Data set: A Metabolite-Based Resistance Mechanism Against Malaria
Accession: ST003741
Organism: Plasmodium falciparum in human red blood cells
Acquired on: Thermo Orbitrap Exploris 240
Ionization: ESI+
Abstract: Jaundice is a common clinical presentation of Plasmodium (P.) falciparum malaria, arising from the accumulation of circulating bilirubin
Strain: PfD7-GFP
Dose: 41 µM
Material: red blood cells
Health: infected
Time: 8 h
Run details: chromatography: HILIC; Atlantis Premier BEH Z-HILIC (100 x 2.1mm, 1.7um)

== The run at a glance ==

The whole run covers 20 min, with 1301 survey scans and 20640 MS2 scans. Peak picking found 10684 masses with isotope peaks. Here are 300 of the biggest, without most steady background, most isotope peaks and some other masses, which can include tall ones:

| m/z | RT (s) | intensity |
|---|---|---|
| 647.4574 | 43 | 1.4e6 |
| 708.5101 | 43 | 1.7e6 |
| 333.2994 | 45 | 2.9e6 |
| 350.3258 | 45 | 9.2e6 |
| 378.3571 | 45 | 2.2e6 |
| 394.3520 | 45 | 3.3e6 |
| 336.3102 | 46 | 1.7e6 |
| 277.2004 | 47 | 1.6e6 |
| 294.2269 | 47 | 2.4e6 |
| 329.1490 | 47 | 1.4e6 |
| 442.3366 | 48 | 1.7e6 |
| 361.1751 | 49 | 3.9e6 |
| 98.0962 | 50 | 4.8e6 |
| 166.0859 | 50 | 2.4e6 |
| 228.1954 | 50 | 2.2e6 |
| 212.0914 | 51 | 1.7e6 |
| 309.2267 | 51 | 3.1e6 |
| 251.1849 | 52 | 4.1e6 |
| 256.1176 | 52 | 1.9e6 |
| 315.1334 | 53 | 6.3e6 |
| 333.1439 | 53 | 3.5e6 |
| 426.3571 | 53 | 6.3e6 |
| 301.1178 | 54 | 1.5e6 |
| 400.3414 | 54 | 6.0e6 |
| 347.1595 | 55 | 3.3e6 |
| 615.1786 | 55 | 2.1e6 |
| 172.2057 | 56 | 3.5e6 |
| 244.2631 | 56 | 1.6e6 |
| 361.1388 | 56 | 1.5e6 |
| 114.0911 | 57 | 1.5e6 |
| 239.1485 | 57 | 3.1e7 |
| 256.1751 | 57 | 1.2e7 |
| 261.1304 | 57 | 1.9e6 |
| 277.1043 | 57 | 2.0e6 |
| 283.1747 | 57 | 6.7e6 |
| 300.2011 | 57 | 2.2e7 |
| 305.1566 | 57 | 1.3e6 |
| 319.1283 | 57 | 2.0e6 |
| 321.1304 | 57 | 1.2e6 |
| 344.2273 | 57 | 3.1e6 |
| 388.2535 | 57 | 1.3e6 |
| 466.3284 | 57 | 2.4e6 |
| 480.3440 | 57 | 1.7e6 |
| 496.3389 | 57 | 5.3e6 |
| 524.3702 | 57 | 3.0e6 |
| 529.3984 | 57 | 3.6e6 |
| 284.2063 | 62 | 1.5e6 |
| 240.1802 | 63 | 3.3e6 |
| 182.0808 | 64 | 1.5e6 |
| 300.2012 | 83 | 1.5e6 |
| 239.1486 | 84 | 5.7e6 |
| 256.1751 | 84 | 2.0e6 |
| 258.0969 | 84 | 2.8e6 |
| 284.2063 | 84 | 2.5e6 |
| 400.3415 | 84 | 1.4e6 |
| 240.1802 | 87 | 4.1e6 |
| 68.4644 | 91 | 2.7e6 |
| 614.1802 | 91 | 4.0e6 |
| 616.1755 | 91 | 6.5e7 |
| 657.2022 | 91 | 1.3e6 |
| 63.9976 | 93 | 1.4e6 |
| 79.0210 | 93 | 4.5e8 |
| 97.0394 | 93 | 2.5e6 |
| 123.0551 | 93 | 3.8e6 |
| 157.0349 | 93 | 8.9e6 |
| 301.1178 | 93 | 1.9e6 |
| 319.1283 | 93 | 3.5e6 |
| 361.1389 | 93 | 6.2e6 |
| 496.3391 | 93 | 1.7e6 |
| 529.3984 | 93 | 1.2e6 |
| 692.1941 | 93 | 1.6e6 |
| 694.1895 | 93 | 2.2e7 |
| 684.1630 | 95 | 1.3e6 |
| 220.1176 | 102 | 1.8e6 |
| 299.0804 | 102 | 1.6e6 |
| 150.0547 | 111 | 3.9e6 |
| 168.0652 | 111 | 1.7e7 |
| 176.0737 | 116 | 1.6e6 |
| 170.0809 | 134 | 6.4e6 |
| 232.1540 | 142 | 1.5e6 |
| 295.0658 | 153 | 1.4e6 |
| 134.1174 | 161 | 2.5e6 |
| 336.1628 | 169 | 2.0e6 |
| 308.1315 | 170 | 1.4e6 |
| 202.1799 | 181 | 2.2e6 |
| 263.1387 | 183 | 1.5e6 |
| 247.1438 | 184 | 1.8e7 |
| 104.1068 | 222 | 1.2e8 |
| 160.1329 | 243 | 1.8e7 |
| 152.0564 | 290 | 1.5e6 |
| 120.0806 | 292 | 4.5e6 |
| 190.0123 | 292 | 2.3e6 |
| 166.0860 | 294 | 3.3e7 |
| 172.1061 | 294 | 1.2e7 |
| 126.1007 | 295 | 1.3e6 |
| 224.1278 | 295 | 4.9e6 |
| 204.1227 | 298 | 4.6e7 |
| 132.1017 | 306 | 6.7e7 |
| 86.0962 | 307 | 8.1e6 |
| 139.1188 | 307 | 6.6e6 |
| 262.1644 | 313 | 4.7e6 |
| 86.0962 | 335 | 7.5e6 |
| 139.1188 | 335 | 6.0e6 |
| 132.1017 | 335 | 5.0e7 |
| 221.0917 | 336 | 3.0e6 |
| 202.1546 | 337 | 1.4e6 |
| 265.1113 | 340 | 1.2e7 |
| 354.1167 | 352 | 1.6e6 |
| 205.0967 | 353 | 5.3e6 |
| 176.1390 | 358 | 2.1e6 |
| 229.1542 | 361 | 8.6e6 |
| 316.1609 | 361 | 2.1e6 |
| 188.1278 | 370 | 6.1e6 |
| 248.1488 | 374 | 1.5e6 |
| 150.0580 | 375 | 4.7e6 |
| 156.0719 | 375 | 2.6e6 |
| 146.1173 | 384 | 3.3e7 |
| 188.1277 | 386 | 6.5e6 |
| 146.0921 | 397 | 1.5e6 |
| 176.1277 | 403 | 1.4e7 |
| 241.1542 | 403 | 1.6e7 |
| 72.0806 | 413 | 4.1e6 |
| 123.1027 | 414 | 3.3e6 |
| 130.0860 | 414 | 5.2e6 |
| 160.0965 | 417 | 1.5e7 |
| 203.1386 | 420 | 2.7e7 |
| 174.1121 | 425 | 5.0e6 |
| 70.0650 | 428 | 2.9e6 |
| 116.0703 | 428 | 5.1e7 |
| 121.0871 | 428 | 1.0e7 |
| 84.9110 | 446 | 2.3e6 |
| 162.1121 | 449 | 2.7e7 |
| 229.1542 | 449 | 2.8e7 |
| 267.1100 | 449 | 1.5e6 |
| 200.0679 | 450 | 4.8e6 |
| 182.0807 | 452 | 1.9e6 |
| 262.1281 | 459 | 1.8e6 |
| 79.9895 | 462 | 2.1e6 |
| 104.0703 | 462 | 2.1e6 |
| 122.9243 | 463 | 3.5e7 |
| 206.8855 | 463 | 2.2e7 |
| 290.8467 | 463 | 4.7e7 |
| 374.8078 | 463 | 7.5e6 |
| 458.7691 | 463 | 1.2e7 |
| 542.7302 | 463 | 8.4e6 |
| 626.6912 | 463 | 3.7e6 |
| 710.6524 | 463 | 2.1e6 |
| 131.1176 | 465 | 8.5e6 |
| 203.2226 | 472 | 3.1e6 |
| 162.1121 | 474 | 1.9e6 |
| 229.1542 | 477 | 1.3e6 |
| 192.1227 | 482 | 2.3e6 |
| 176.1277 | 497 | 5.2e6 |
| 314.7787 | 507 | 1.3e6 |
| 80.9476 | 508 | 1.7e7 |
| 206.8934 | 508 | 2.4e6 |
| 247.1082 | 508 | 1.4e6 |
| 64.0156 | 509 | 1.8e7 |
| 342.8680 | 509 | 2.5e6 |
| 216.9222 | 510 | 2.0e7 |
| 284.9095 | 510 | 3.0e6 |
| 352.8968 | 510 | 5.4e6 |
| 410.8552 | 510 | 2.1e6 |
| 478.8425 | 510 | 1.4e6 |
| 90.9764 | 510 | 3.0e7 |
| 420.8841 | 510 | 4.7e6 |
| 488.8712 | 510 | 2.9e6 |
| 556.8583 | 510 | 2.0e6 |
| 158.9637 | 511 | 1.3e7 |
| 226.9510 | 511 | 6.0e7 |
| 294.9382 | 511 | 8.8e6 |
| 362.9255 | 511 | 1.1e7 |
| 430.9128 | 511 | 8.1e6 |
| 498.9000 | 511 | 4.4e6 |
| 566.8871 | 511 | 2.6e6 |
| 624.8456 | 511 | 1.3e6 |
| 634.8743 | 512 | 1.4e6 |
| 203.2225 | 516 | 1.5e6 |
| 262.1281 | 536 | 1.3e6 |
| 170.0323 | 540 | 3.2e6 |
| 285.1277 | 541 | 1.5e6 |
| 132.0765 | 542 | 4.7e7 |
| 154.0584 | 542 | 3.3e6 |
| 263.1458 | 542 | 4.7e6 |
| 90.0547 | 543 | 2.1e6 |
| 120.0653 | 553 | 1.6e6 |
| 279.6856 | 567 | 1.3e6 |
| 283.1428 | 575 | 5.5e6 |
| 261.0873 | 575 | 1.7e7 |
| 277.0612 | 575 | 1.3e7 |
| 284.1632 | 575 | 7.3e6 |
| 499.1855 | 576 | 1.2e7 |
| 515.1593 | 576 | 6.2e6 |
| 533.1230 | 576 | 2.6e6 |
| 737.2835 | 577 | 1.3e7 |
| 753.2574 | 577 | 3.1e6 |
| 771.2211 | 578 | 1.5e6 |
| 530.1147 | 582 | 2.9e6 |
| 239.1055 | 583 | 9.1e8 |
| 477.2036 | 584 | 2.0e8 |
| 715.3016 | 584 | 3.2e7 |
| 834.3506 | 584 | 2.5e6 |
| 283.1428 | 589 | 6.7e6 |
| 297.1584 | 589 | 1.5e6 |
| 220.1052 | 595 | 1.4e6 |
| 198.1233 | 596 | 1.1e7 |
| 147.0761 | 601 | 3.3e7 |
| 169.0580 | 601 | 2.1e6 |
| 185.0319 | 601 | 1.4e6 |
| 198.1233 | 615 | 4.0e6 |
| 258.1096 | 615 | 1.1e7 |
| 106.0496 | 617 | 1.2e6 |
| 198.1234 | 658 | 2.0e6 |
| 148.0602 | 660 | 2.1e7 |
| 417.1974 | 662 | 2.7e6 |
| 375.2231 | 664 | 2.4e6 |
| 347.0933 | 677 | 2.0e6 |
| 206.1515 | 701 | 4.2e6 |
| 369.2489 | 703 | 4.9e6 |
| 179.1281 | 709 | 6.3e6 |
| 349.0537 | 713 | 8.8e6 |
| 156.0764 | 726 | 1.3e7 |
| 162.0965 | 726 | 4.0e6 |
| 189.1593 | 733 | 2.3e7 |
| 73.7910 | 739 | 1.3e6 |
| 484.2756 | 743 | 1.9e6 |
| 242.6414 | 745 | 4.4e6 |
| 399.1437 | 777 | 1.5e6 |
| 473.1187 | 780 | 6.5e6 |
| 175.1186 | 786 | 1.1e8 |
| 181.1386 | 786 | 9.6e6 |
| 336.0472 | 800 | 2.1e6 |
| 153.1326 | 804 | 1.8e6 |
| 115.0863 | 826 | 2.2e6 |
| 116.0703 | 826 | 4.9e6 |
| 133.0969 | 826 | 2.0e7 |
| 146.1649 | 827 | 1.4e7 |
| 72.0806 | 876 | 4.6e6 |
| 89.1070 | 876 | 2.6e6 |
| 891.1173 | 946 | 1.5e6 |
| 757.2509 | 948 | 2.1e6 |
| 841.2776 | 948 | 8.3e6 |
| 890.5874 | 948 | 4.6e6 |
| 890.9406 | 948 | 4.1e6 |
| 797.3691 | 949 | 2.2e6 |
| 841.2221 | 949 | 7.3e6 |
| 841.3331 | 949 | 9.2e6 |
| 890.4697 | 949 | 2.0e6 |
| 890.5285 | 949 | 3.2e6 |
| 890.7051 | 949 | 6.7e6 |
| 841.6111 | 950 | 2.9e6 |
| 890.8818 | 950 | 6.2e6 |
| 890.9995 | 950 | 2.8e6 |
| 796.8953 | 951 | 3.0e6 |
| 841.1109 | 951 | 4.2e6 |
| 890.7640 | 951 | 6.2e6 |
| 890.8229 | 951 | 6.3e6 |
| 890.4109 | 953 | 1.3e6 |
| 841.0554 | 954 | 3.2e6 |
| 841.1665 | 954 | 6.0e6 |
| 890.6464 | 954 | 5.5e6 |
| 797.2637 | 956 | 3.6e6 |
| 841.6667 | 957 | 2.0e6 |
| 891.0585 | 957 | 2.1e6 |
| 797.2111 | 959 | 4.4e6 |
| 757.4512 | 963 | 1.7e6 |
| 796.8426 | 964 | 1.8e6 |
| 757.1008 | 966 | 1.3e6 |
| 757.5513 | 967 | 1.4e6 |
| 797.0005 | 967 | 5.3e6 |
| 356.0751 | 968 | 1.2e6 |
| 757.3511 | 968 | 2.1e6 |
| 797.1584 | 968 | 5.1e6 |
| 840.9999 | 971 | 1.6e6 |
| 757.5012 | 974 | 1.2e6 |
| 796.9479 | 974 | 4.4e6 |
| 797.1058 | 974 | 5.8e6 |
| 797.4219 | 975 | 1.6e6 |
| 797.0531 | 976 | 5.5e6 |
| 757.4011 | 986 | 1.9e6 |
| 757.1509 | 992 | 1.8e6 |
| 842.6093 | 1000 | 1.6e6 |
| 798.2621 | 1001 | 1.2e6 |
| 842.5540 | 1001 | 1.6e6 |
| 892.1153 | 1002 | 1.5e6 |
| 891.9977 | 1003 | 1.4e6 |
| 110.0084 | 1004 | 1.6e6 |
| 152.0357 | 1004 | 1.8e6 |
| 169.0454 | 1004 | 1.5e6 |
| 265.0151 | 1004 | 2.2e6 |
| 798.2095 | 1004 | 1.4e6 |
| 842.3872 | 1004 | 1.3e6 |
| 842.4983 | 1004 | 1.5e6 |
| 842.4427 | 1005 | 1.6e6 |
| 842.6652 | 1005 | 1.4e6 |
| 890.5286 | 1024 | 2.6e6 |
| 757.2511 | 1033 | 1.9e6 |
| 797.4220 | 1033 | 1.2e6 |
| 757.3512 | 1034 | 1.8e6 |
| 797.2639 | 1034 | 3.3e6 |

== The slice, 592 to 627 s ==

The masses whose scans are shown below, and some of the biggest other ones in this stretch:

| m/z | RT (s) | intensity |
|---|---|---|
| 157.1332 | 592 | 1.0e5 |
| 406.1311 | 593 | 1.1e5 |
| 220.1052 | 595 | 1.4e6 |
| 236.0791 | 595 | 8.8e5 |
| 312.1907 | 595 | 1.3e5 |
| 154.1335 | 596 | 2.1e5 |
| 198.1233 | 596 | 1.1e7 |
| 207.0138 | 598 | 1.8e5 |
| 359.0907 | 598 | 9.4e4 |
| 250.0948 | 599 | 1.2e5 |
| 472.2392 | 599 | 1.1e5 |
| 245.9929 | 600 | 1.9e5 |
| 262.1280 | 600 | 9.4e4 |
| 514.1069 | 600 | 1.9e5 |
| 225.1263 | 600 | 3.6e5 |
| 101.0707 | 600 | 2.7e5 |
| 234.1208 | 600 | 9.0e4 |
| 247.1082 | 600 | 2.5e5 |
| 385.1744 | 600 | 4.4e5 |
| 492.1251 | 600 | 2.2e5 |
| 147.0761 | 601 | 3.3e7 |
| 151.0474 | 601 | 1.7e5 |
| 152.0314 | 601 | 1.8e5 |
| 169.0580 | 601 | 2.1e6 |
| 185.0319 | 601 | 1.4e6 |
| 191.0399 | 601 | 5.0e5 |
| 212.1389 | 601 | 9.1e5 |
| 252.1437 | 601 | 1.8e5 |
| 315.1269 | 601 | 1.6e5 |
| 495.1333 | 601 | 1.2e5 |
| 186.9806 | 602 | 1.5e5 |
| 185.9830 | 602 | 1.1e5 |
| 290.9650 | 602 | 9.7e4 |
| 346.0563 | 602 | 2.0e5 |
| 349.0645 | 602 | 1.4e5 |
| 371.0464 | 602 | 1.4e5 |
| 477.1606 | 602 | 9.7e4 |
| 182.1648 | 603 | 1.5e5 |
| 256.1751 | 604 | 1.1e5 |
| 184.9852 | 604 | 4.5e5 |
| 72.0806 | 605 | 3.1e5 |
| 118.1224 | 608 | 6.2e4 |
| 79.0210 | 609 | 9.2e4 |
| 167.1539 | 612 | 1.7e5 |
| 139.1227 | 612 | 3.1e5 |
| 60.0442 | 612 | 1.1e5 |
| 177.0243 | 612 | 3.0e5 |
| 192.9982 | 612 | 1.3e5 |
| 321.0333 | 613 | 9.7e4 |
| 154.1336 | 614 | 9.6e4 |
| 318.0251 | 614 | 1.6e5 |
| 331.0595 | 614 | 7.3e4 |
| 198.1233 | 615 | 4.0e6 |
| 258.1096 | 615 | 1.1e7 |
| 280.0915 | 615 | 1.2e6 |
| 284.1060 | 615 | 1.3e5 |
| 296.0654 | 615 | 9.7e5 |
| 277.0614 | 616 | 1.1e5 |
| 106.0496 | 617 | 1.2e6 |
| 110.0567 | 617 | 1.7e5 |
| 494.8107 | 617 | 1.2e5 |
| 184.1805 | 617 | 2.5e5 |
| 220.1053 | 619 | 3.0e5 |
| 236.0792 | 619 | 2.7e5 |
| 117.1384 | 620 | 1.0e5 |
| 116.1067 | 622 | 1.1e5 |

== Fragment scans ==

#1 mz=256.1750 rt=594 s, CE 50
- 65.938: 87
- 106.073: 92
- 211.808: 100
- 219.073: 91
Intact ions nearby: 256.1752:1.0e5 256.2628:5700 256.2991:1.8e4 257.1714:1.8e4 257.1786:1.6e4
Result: Best ion formula, uncertain: C10H26NO6+. Another ion of the same compound would help confirm this. Some main peaks are unassigned, so the spectrum may be mixed.

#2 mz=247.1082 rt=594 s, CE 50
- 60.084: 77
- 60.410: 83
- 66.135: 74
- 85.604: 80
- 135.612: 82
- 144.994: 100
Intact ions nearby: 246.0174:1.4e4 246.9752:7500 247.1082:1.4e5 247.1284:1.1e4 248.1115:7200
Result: The ion is C8H20N2NaO3S+. This scan alone may not settle the call. Some main peaks are unassigned, so the spectrum may be mixed.

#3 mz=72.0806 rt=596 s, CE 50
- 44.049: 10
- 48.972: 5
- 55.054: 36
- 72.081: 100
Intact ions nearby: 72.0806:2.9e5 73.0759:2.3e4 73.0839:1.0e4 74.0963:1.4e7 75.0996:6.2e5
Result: Likely formula C4H9N ([M+H]+, ion C4H10N+).
Ranked candidates for C4H9N [M+H]+:
  Pyrrolidine, C1CCNC1, p=0.18
  something else, p=0.82
Peaks:
  72.081: C4H10N+ precursor
  55.054: C4H7+ (NH3 lost)
  44.049: C2H6N+ (C2H4 lost)

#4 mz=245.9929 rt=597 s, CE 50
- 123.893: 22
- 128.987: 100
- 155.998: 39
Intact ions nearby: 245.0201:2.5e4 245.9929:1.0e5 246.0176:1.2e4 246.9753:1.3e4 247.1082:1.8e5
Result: Best ion formula, uncertain: C5H3F2N3NaO5+.
Peaks:
  155.998: C3HF2N3NaO+ (C2H2O4 lost)
  128.987: C2F2N2NaO+

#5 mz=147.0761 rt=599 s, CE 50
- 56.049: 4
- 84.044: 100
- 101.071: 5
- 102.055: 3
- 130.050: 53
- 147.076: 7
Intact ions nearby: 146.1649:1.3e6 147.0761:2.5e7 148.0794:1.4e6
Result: [M+H]+ of Glutamine (C5H10N2O3); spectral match. N=C(O)CCC(N)C(=O)O. Class: Organic acids and derivatives > Carboxylic acids and derivatives.
Peaks:
  147.076: C5H11N2O3+ precursor
  130.050: C5H8NO3+ (NH3 lost)
  102.055: C4H8NO2+ (CH3NO lost)
  101.071: C4H9N2O+ (CH2O2 lost)
  84.044: C4H6NO+ (CH5NO2 lost)
  56.049: C3H6N+ (C2H5NO3 lost)

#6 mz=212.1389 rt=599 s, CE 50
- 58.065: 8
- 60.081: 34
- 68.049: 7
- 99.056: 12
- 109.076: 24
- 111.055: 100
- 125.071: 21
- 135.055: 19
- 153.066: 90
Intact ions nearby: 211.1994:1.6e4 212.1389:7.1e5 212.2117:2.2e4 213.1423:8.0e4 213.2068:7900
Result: The ion is C10H18N3O2+.
Peaks:
  153.066: C7H9N2O2+ (C3H9N lost)
  135.055: C7H7N2O+
  125.071: C6H9N2O+ (C4H9NO lost)
  111.055: C5H7N2O+
  109.076: C6H9N2+
  99.056: C4H7N2O+
  68.049: C4H6N+
  60.081: C3H10N+
  58.065: C3H8N+

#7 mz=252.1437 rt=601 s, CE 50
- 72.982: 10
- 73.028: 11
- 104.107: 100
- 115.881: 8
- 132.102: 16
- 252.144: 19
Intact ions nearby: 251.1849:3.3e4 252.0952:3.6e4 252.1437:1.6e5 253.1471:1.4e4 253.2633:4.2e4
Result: Best ion formula, uncertain: C10H22NO6+.
Peaks:
  252.144: C10H22NO6+ precursor
  132.102: C6H14NO2+
  104.107: C5H14NO+
  73.028: C3H5O2+

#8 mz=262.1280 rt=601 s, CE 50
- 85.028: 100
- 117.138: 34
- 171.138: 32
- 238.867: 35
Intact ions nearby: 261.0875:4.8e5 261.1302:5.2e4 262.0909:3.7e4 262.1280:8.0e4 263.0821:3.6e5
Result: Best ion formula, uncertain: C11H20NO6+.
Peaks:
  171.138: C10H19O2+ (CHNO4 lost)
  85.028: C4H5O2+

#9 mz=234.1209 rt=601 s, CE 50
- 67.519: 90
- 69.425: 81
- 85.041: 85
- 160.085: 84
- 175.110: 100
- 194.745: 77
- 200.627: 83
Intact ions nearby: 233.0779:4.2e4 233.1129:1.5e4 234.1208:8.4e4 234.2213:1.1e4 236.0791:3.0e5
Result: The ion is C10H17N3NaO2+. Another ion of the same compound would help confirm this. Some main peaks are unassigned, so the spectrum may be mixed.

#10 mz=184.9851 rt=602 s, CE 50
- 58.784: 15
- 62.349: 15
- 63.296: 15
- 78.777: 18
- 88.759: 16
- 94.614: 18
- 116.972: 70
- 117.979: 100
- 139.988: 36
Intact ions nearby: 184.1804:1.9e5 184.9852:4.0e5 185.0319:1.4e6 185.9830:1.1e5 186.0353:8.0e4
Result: Likely inorganic or metal-containing ion. This scan alone may not settle the call. The spectrum may be mixed.

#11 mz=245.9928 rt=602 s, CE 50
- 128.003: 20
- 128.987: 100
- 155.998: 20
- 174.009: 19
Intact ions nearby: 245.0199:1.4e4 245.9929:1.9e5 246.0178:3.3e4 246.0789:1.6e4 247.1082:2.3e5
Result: Likely inorganic or metal-containing ion. This scan alone may not settle the call.

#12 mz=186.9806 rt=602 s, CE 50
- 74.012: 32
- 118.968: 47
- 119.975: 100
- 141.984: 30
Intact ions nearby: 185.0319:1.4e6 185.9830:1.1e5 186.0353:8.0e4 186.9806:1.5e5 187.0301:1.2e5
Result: Likely inorganic or metal-containing ion. The spectrum may be mixed.

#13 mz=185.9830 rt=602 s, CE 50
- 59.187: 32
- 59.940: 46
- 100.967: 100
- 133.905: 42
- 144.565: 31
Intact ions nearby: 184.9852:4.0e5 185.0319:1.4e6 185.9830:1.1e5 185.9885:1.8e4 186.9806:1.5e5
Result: Likely inorganic or metal-containing ion. This scan alone may not settle the call. The spectrum may be mixed.

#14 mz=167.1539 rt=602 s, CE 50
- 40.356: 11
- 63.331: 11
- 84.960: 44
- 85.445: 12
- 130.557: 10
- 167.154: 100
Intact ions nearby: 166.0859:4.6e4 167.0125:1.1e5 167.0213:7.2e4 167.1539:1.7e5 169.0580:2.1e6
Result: Best ion formula, uncertain: C10H19N2+. This scan alone may not settle the call. The spectrum may be mixed.

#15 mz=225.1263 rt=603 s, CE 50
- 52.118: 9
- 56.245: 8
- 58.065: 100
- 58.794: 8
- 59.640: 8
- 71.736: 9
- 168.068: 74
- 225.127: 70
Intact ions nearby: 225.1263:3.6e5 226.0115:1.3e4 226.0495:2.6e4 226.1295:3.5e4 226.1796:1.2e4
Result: The ion is C8H21N2O3S+.
Peaks:
  225.127: C8H21N2O3S+ precursor
  168.068: C5H14NO3S+ (C3H7N lost)
  58.065: C3H8N+

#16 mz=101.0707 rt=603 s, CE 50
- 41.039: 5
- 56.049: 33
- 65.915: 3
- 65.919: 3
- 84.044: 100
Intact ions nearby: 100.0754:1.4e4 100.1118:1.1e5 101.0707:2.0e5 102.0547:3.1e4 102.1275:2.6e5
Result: The ion is C4H9N2O+.
Peaks:
  84.044: C4H6NO+ (NH3 lost)
  56.049: C3H6N+ (CH3NO lost)
  41.039: C3H5+ (CH4N2O lost)

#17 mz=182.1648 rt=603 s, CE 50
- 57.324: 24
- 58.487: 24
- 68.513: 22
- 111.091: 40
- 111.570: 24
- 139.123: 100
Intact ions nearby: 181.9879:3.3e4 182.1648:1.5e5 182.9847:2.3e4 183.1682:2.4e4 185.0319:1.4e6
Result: The ion is C10H20N3+.
Peaks:
  139.123: C8H15N2+ (C2H5N lost)
  111.091: C6H11N2+ (C4H9N lost)

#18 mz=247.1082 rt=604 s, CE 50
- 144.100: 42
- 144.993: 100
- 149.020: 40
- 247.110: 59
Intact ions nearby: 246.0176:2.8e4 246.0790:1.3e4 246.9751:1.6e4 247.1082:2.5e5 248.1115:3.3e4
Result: The ion is C8H20N2NaO3S+. Likely class: Organic sulfonic acids and derivatives. Another ion of the same compound would help confirm this.
Peaks:
  247.110: C8H20N2NaO3S+ precursor
  144.993: C3H6NaO3S+

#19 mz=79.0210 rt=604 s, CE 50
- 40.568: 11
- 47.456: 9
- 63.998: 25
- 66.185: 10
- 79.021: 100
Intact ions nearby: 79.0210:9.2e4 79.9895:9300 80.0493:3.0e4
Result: The ion is C2H7OS+. This scan alone may not settle the call.

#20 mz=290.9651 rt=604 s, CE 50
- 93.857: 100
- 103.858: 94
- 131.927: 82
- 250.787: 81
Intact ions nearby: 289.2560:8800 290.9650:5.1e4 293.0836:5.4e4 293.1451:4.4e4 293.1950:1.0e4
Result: Likely inorganic or metal-containing ion.

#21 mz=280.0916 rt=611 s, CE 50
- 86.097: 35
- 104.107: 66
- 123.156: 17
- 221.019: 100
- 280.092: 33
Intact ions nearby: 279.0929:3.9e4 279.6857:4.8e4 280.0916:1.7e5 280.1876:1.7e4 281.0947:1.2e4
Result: C8H20NO6P, seen as [M+Na]+; assigned to Glycero-3-phosphocholine, C[N+](C)(C)CCOP(=O)([O-])OCC(O)CO. Likely class: Glycerophospholipids.
Ranked candidates for C8H20NO6P [M+Na]+:
  Glycero-3-phosphocholine, C[N+](C)(C)CCOP(=O)([O-])OCC(O)CO, p=0.98
  something else, p=0.02
Peaks:
  280.092: C8H20NNaO6P+ precursor
  221.019: C5H11NaO6P+ (piece *CCOP(=O)([O-])OCC(O)CO)
  104.107: C5H14NO+ choline
  86.097: C5H12N+

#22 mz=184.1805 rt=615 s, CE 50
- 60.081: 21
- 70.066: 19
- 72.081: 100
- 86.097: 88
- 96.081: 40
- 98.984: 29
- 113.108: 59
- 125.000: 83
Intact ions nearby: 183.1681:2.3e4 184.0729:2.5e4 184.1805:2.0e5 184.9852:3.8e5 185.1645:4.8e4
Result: The ion is C10H22N3+.
Peaks:
  113.108: C6H13N2+ (C4H9N lost)
  96.081: C6H10N+ (C4H12N2 lost)
  86.097: C5H12N+ (C5H10N2 lost)
  72.081: C4H10N+
  70.066: C4H8N+
  60.081: C3H10N+

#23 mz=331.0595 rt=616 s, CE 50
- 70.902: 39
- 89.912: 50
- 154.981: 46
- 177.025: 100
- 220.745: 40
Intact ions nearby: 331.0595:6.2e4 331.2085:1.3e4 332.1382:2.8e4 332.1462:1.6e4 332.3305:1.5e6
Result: Likely inorganic or metal-containing ion.

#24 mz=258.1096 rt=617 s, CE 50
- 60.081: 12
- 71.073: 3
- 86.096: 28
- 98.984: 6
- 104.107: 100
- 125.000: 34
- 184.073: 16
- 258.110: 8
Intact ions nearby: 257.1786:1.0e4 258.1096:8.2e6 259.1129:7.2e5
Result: Comes out with scan 21, and the two masses fit one molecule, C8H20NO6P, as [M+Na]+ there and [M+H]+ here. [M+H]+, C8H20NO6P, C[N+](C)(C)CCOP(=O)([O-])OCC(O)CO, Glycero-3-phosphocholine [level 2]. Belongs to Glycerophospholipids.
Peaks:
  258.110: C8H21NO6P+ precursor
  184.073: C5H15NO4P+ (C3H6O2 lost)
  125.000: C2H6O4P+
  104.107: C5H14NO+
  98.984: H4O4P+
  86.096: C5H12N+
  60.081: C3H10N+

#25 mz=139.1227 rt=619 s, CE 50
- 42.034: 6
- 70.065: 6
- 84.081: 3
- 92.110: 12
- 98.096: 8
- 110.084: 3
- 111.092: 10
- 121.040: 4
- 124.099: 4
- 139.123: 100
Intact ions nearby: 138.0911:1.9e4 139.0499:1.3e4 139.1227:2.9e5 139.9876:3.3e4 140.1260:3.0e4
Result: The ion is C8H15N2+.
Peaks:
  139.123: C8H15N2+ precursor
  111.092: C6H11N2+ (C2H4 lost)
  98.096: C6H12N+ (C2H3N lost)
  84.081: C5H10N+ (C3H5N lost)
  70.065: C4H8N+ (C4H7N lost)
  42.034: C2H4N+ (C6H11N lost)

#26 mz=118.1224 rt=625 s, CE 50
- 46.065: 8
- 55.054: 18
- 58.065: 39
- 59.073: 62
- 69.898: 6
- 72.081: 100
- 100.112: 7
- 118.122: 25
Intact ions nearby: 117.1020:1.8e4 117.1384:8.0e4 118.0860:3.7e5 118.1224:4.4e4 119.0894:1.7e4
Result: The ion is C6H16NO+. Likely class: Organonitrogen compounds.
Ranked candidates for C6H16NO [M]+:
  2-methylcholine, CC(O)C[N+](C)(C)C, p=0.10
  something else, p=0.90
Peaks:
  118.122: C6H16NO+ precursor
  100.112: C6H14N+ (H2O lost)
  72.081: C4H10N+ (C2H6O lost)
  58.065: C3H8N+ (C3H8O lost)
  55.054: C4H7+
  46.065: C2H8N+ (C4H8O lost)

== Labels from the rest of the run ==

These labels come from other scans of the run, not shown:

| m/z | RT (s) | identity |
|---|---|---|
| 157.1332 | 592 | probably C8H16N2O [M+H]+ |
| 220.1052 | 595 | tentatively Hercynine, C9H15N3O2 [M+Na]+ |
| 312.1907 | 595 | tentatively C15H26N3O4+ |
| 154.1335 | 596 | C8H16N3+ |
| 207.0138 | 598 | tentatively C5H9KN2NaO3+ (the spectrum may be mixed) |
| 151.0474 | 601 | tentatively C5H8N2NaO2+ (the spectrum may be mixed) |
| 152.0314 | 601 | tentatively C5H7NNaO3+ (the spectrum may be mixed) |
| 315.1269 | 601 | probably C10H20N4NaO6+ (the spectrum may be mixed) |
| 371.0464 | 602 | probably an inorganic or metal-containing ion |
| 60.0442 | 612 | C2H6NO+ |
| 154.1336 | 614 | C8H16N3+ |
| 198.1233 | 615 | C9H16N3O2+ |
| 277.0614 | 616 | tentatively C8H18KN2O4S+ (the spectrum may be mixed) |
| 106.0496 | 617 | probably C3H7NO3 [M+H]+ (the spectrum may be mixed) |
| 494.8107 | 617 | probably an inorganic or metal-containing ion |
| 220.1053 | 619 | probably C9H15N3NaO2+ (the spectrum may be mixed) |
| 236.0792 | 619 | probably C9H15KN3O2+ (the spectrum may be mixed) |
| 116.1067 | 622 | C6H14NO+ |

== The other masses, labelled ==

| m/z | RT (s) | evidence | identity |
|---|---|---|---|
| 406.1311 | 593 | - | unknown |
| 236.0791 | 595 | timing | probably [M+K]+ of the molecule that gives 220.1052 (tentatively Hercynine) |
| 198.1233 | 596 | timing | probably [M+H]+ of the molecule that gives 220.1052 (tentatively Hercynine) |
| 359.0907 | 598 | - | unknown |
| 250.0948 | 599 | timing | probably [M+K]+ of the molecule that gives 234.1208 (C10H17N3O2) |
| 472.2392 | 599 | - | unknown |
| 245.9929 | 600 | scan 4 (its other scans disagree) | tentatively C5H3F2N3NaO5+ |
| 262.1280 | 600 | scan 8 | tentatively C11H20NO6+ |
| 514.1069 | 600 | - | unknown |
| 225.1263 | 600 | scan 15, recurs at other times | C8H21N2O3S+ (perhaps background, or a peak's tail) |
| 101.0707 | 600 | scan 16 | C4H9N2O+ |
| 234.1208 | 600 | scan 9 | probably C10H17N3NaO2+ (the spectrum may be mixed), which with 212.1389 and 250.0948 fits [M+Na]+ of C10H17N3O2 |
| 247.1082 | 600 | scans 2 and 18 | probably C8H20N2NaO3S+ (the spectrum may be mixed) |
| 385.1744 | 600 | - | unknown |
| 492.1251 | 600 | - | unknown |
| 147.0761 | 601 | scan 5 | putatively Glutamine, C5H10N2O3 [M+H]+ |
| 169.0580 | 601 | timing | probably [M+Na]+ of the molecule that gives 147.0761 (putatively Glutamine) |
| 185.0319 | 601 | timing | probably [M+K]+ of the molecule that gives 147.0761 (putatively Glutamine) |
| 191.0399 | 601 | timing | probably [M+2Na-H]+ of the molecule that gives 147.0761 (putatively Glutamine) |
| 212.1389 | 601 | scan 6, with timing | probably [M+H]+ of the molecule that gives 234.1208 (C10H17N3O2) |
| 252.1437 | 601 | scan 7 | tentatively C10H22NO6+ |
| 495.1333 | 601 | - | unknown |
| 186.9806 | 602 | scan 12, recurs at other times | probably an inorganic or metal-containing ion (perhaps background, or a peak's tail) |
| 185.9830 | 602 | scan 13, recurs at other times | probably an inorganic or metal-containing ion (perhaps background, or a peak's tail) |
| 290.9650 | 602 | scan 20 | probably an inorganic or metal-containing ion |
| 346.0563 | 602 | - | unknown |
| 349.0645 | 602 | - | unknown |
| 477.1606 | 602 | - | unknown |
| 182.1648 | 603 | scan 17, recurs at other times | C10H20N3+ (perhaps background, or a peak's tail) |
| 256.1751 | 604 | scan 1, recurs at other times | tentatively C10H26NO6+ (the spectrum may be mixed) (perhaps background, or a peak's tail) |
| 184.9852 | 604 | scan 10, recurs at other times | probably an inorganic or metal-containing ion (perhaps background, or a peak's tail) |
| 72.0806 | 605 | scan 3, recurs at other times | probably C4H9N [M+H]+ (perhaps background, or a peak's tail) |
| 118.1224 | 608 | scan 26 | C6H16NO+ |
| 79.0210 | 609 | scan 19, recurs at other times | probably C2H7OS+ (perhaps background, or a peak's tail) |
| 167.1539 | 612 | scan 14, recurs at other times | tentatively C10H19N2+ (the spectrum may be mixed) (perhaps background, or a peak's tail) |
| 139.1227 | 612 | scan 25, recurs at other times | C8H15N2+ (perhaps background, or a peak's tail) |
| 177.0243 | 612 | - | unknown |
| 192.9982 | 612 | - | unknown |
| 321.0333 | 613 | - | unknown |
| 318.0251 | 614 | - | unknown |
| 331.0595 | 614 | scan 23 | probably an inorganic or metal-containing ion |
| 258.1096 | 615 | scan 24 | putatively Glycero-3-phosphocholine, C8H20NO6P [M+H]+ |
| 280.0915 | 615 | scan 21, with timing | probably [M+Na]+ of the molecule that gives 258.1096 (putatively Glycero-3-phosphocholine) |
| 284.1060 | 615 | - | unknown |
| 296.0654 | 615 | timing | probably [M+K]+ of the molecule that gives 258.1096 (putatively Glycero-3-phosphocholine) |
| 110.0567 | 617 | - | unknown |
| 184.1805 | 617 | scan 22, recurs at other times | C10H22N3+ (perhaps background, or a peak's tail) |
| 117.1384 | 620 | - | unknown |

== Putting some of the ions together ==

- At 595 s, 3 masses probably come from one molecule, tentatively Hercynine (C9H15N3O2): 220.1052 [M+Na]+, 198.1233 [M+H]+ and 236.0791 [M+K]+.
- At 600 s, 3 masses probably come from one molecule, C10H17N3O2: 234.1208 [M+Na]+, 212.1389 [M+H]+ and 250.0948 [M+K]+.
- At 601 s, 4 masses probably come from one molecule, putatively Glutamine (C5H10N2O3): 147.0761 [M+H]+, 169.0580 [M+Na]+, 185.0319 [M+K]+ and 191.0399 [M+2Na-H]+.
- At 615 s, 3 masses probably come from one molecule, putatively Glycero-3-phosphocholine (C8H20NO6P): 258.1096 [M+H]+, 280.0915 [M+Na]+ and 296.0654 [M+K]+.